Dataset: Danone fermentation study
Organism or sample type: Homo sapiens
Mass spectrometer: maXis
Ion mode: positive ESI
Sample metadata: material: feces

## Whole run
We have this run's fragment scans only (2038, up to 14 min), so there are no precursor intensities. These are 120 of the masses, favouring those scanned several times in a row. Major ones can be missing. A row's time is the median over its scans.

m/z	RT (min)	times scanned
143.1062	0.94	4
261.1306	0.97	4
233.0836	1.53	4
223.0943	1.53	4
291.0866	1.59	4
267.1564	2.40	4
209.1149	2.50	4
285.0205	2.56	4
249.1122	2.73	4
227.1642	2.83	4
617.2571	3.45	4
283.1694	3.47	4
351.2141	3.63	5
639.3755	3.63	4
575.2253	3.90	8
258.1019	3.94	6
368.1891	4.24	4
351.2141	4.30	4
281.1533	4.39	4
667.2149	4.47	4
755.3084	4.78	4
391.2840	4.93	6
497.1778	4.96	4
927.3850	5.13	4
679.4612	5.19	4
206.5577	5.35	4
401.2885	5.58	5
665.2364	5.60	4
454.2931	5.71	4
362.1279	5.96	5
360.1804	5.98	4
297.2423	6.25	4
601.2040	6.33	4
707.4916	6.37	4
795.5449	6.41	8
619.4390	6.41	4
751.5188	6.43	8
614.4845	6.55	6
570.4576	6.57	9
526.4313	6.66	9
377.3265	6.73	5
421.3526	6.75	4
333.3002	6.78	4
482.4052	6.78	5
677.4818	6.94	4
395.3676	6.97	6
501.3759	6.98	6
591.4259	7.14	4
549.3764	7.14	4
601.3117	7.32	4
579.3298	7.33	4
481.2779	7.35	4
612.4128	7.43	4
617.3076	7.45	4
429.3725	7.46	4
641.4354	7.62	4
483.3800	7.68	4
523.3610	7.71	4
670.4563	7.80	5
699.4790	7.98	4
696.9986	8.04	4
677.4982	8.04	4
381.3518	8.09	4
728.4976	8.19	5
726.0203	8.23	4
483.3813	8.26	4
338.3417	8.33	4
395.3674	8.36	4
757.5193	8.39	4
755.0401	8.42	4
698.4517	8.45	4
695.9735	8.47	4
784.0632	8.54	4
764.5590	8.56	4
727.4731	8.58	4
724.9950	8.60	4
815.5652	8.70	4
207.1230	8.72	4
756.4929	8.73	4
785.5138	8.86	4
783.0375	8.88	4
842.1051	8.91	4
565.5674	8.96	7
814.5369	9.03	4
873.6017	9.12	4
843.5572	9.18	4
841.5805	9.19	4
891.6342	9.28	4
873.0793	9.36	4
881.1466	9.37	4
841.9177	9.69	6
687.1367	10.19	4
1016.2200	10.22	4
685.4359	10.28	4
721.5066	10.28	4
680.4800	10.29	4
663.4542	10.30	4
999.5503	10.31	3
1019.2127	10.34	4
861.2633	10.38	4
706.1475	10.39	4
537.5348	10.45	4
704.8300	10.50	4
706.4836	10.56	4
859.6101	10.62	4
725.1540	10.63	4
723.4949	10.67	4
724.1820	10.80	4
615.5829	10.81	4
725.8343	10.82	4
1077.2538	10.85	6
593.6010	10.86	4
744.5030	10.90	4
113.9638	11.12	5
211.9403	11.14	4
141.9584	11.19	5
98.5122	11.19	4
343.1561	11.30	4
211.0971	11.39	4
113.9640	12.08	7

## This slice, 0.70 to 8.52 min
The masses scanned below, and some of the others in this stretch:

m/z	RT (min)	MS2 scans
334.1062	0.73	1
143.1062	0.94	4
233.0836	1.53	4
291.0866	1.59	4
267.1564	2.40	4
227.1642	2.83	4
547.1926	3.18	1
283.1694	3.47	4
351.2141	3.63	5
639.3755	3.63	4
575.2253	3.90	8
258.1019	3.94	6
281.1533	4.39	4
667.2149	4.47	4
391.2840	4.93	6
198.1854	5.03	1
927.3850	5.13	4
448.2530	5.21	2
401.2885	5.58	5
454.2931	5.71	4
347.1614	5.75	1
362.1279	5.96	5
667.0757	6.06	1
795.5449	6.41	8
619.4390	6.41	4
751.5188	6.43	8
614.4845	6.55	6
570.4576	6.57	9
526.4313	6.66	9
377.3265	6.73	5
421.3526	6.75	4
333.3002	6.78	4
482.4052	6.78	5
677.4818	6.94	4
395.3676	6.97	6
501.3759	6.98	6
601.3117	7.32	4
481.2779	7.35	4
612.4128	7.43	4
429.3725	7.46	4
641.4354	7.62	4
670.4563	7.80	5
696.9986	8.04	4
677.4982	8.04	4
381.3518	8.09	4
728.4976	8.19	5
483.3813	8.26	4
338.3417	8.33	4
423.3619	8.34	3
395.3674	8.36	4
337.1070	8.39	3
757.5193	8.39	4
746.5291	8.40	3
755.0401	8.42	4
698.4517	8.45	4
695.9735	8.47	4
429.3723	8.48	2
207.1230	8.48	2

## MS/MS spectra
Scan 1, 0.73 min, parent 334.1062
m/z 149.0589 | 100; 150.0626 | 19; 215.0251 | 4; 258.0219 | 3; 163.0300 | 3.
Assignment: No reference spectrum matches. Tentative formulas, best first: C12H20N3O6S+ 0.09.

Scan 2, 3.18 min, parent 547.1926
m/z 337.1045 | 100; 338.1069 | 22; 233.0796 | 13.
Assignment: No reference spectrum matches. Tentative formulas, best first: C26H31N2O11+ 0.21.

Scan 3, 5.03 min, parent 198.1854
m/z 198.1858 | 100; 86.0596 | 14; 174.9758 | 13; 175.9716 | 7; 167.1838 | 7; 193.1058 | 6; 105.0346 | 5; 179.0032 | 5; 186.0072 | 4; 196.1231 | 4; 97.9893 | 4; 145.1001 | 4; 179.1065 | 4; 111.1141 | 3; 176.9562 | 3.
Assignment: C12H24NO+; most likely C12H23NO as [M+H]+. No structure assigned.

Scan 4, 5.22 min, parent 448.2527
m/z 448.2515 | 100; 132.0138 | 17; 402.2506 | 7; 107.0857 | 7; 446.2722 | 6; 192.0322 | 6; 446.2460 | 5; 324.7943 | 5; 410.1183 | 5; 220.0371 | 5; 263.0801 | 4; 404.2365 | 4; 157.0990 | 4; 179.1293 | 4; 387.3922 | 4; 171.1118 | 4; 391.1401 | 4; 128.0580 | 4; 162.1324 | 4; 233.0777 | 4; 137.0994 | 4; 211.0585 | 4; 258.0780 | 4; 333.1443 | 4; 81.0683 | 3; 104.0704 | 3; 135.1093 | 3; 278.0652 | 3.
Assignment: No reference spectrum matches. No confident formula. Fragments with one fitting formula: 107.0857 C8H11+, 104.0704 C4H10NO2+.

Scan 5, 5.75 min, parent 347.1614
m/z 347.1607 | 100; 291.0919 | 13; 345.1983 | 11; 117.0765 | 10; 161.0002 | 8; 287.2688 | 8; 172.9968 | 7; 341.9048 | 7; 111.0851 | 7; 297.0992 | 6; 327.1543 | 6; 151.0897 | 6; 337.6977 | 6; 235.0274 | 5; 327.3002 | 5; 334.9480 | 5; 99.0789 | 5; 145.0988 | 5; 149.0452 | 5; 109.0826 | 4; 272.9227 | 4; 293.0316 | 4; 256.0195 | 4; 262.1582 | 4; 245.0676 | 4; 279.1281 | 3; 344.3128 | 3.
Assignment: Best ion formula, uncertain: C14H29NaO6P+. This scan alone may not settle the call.

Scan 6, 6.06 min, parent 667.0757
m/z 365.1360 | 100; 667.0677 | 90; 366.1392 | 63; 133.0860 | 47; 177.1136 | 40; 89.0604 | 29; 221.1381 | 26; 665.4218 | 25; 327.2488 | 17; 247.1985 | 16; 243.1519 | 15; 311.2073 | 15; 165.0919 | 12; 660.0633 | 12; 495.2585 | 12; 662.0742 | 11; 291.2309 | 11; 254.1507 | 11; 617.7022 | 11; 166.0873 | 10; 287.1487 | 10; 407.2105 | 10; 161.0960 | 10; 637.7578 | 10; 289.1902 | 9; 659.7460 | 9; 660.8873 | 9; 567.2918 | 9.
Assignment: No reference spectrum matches. No confident formula. Fragments with one fitting formula: 133.0860 C6H13O3+, 89.0604 C4H9O2+. Often a marker: 133.0860 (polyethylene glycol unit), 89.0604 (polyethylene glycol unit); isomers are possible.

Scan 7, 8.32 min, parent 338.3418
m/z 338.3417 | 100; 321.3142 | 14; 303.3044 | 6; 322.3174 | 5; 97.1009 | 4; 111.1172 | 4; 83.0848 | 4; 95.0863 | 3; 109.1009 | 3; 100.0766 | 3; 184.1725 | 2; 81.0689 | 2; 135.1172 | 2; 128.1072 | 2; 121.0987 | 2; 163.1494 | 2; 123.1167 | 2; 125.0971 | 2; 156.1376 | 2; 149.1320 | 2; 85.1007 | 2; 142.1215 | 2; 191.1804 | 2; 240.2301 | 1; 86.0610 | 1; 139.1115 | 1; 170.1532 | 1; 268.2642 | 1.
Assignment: Assigned ions: 321.3142 C22H41O+, 303.3044 C22H39+, 111.1172 C8H15+, 97.1009 C7H13+. A weak lead: FA 22:1 amide, C22H43NO, [M+H]+. (p = 0.51)

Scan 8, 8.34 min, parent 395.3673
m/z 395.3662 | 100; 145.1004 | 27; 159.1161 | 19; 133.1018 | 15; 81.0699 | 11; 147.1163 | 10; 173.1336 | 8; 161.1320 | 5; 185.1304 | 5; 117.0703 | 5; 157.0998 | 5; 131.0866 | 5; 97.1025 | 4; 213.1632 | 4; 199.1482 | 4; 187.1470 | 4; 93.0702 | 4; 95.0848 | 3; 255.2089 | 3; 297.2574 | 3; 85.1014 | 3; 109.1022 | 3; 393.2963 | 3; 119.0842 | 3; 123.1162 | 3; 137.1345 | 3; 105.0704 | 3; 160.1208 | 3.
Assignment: Assigned ions: 159.1161 C12H15+, 145.1004 C11H13+, 133.1018 C10H13+. Best ion formula, uncertain: C29H47+. (p = 0.88). Class: Steroids and steroid derivatives.
Ranked candidates:
  Ikshusterol, CCC(CCC(C)C1CCC2C3C(O)C=C4CC(O)CCC4(C)C3CCC12C)C(C)C as [M+H-2H2O]+ 0.19
  Stigmast-4-ene-3,6-diol, CCC(CCC(C)C1CCC2C3CC(O)C4=CC(O)CCC4(C)C3CCC12C)C(C)C as [M+H-2H2O]+ 0.04
  CCC(CCC(C)C1CCC2C3C=CC4=CC=CCC4(C)C3CCC12C)C(C)C as [M+H]+ 0.04
  not listed 0.73

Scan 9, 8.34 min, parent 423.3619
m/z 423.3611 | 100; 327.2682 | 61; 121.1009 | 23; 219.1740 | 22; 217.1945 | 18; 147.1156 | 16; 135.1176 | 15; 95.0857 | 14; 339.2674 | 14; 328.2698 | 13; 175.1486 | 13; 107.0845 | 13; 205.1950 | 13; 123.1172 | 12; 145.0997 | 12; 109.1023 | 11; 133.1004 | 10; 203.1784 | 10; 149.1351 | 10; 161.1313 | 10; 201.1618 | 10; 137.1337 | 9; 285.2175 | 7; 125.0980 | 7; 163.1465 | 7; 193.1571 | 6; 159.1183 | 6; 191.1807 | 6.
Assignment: Peaks explained: 327.2682 C23H35O+, 121.1009 C9H13+. C30H47O+; most likely C30H46O as [M+H]+. No structure assigned. (p = 0.82)

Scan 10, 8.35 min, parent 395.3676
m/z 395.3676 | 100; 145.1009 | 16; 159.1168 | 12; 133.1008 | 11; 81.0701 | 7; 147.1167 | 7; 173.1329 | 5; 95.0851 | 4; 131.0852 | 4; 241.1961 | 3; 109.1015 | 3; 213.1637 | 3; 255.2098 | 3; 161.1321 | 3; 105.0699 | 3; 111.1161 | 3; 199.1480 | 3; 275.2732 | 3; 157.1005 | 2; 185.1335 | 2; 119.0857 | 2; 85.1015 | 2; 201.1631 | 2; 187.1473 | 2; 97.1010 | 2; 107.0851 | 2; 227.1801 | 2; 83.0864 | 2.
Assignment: Assigned product ions: 159.1168 C12H15+, 145.1009 C11H13+. Best ion formula, uncertain: C29H47+. (p = 0.88).
Ranked candidates:
  Ikshusterol, CCC(CCC(C)C1CCC2C3C(O)C=C4CC(O)CCC4(C)C3CCC12C)C(C)C as [M+H-2H2O]+ 0.19
  Stigmast-4-ene-3,6-diol, CCC(CCC(C)C1CCC2C3CC(O)C4=CC(O)CCC4(C)C3CCC12C)C(C)C as [M+H-2H2O]+ 0.04
  CCC(CCC(C)C1CCC2C3C=CC4=CC=CCC4(C)C3CCC12C)C(C)C as [M+H]+ 0.04
  not listed 0.73

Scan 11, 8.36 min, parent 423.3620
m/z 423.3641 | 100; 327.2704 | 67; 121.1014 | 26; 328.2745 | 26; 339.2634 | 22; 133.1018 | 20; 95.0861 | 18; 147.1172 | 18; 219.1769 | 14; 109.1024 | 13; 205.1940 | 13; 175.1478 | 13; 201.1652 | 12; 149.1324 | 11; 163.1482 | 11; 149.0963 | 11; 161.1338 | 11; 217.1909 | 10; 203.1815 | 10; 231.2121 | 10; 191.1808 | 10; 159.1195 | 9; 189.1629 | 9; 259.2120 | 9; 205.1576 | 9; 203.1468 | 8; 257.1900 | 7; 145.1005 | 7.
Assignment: Fragments: 205.1940 C15H25+, 175.1478 C13H19+, 147.1172 C11H15+, 133.1018 C10H13+, 121.1014 C9H13+, 95.0861 C7H11+. C30H47O+; most likely C30H46O as [M+H]+. No structure assigned.

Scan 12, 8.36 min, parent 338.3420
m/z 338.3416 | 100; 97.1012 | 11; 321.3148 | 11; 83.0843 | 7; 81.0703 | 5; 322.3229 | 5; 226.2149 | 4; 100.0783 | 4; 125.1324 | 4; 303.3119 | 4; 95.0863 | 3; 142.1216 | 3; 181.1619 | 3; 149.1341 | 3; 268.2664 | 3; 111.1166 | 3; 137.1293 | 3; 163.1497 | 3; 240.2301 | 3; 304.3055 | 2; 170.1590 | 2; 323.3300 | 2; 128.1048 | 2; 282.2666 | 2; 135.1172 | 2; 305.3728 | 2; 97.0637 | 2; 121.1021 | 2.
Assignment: Probably FA 22:1 amide, C22H43NO, as [M+H]+.

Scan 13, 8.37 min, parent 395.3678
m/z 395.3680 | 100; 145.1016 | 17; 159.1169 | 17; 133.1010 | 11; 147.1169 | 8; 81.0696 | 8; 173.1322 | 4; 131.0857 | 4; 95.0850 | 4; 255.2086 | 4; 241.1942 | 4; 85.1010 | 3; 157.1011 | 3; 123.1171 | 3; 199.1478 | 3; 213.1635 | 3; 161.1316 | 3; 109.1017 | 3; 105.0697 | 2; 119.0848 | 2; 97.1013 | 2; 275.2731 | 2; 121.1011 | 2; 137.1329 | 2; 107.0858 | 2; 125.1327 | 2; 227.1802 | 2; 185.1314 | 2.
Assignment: Fragments: 159.1169 C12H15+, 147.1169 C11H15+, 145.1016 C11H13+, 133.1010 C10H13+. Best ion formula, uncertain: C29H47+. (p = 0.88). Class: Steroids and steroid derivatives.
Ranked candidates:
  Ikshusterol, CCC(CCC(C)C1CCC2C3C(O)C=C4CC(O)CCC4(C)C3CCC12C)C(C)C as [M+H-2H2O]+ 0.19
  Stigmast-4-ene-3,6-diol, CCC(CCC(C)C1CCC2C3CC(O)C4=CC(O)CCC4(C)C3CCC12C)C(C)C as [M+H-2H2O]+ 0.04
  CCC(CCC(C)C1CCC2C3C=CC4=CC=CCC4(C)C3CCC12C)C(C)C as [M+H]+ 0.04
  not listed 0.73

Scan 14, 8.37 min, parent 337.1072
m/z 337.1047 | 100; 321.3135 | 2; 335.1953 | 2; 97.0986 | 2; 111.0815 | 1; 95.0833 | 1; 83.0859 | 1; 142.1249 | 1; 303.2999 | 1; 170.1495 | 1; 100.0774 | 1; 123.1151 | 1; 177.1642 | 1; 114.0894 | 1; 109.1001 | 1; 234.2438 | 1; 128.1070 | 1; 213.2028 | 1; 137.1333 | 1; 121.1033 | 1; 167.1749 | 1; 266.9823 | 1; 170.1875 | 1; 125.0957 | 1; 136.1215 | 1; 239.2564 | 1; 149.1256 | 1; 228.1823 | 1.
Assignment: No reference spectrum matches. No confident formula. Fragments with one fitting formula: 128.1070 C7H14NO+, 109.1001 C8H13+, 83.0859 C6H11+.

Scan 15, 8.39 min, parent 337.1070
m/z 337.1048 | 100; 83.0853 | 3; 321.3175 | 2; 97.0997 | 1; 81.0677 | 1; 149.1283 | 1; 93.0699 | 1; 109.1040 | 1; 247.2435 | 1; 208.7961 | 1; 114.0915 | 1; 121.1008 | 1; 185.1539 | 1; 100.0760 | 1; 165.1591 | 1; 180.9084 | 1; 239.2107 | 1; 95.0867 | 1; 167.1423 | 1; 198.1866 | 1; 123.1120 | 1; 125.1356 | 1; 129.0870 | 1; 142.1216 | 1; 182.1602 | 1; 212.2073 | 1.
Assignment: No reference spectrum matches. No confident formula. Fragments with one fitting formula: 149.1283 C6H17N2O2+, 121.1008 C9H13+, 114.0915 C6H12NO+, 93.0699 C7H9+, 83.0853 C6H11+.

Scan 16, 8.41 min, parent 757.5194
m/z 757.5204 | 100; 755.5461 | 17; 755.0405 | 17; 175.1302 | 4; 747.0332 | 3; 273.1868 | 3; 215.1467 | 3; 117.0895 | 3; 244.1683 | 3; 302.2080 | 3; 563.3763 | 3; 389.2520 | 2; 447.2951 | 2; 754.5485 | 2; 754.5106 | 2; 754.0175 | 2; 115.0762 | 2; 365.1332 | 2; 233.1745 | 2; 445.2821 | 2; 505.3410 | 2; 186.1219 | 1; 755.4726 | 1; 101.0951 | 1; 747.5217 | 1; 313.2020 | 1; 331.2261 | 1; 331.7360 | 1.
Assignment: Best ion formula, uncertain: C41H75NO9P+. What was isolated is the M+1 isotope of that ion.

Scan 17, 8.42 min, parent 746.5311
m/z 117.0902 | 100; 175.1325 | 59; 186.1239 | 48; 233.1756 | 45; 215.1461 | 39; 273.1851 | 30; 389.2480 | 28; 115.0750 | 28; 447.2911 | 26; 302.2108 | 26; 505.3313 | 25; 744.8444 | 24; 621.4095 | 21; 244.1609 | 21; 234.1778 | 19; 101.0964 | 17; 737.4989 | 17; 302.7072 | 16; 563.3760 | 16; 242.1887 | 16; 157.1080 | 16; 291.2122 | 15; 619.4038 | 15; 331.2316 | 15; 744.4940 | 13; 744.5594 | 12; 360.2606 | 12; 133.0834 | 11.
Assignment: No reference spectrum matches. No confident formula. Fragments with one fitting formula: 157.1080 C6H13N4O+, 101.0964 C6H13O+.

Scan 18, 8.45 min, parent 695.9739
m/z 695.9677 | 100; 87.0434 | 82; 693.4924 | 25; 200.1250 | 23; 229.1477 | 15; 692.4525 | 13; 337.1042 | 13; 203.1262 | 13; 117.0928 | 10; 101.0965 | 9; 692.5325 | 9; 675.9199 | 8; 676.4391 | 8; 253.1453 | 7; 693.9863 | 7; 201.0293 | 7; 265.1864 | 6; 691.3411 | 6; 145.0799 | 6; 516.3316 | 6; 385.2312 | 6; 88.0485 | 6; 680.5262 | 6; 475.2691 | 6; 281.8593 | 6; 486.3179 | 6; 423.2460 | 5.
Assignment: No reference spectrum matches. No confident formula. Fragments with one fitting formula: 101.0965 C6H13O+, 87.0434 C4H7O2+.

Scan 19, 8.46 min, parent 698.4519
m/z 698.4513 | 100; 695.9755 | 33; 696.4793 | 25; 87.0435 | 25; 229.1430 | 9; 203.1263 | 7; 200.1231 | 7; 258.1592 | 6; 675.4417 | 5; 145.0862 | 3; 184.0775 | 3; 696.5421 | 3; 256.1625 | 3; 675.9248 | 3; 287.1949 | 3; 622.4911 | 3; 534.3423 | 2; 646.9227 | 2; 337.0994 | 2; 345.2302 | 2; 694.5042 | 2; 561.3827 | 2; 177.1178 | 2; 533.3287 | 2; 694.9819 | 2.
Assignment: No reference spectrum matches. No confident formula. Fragments with one fitting formula: 145.0862 C7H13O3+, 87.0435 C4H7O2+.

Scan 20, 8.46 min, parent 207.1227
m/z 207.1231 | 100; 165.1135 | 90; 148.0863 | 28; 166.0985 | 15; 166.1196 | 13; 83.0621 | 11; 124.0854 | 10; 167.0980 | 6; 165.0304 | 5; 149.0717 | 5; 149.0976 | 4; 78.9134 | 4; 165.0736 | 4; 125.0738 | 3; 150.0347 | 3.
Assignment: Best ion formula, uncertain: C10H15N4O+. This scan alone may not settle the call. (p = 0.81)

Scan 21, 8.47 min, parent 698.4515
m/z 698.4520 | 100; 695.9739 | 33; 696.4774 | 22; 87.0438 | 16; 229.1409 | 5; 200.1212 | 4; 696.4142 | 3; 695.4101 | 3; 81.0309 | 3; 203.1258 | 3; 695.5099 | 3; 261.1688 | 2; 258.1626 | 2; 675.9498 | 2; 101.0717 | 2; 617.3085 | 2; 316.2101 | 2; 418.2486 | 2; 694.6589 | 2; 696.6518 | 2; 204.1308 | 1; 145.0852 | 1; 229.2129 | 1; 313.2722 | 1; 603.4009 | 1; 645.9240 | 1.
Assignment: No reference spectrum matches. No confident formula. Fragments with one fitting formula: 101.0717 C4H9N2O+, 87.0438 C4H7O2+.

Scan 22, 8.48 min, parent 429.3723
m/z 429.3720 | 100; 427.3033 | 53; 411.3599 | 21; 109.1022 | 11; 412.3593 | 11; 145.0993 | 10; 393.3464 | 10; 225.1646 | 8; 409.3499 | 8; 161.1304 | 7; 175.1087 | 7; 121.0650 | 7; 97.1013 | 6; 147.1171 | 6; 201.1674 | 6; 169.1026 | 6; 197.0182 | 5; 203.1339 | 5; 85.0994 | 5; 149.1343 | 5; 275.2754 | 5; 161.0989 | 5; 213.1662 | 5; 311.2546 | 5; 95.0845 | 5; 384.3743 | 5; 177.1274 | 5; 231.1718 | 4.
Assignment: Composition C29H49O2+; not identified further.

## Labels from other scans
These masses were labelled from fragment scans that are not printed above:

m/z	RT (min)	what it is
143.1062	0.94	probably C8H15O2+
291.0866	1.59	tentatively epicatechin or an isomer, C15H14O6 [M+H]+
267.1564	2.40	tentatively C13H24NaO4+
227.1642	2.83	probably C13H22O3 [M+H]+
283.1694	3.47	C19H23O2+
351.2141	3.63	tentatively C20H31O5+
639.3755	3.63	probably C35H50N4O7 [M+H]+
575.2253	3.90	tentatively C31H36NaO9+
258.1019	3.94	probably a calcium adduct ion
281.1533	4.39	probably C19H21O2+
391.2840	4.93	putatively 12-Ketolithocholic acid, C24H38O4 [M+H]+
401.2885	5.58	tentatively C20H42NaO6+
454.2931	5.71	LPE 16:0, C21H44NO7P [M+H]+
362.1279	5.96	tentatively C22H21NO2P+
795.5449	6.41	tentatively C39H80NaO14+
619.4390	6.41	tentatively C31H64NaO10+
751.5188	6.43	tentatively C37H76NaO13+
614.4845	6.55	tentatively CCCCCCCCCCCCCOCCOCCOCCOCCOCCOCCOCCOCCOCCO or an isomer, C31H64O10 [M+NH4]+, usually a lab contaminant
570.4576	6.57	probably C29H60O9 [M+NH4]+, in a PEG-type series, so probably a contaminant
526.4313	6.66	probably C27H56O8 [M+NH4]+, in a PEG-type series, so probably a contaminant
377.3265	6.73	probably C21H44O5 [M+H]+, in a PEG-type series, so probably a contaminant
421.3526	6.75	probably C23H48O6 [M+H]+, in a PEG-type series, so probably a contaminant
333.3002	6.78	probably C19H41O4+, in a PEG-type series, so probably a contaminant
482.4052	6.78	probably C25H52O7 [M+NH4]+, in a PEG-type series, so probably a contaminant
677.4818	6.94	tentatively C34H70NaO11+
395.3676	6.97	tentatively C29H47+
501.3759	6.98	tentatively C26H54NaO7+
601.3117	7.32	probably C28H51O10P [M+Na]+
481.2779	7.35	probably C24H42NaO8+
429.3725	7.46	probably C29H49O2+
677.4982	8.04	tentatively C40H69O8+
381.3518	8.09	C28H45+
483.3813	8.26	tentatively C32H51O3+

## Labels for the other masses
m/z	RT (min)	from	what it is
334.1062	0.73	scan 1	unknown
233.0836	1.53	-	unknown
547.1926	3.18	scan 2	unknown
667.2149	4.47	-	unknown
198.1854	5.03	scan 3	probably C12H23NO [M+H]+
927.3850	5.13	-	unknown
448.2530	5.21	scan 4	unknown
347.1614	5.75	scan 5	tentatively C14H29NaO6P+
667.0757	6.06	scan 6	unknown
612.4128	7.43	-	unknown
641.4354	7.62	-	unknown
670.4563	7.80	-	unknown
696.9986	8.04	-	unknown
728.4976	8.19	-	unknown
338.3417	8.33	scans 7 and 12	likely FA 22:1 amide, C22H43NO [M+H]+, usually a lab contaminant
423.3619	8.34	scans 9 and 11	probably C30H46O [M+H]+
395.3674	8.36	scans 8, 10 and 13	tentatively C29H47+
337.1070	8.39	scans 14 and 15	unknown
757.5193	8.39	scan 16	perhaps an isotope peak of C41H75NO9P+
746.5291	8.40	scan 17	unknown
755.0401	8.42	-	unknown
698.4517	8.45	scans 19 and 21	unknown
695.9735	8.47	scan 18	unknown
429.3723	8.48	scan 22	probably C29H49O2+
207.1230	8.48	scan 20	tentatively C10H15N4O+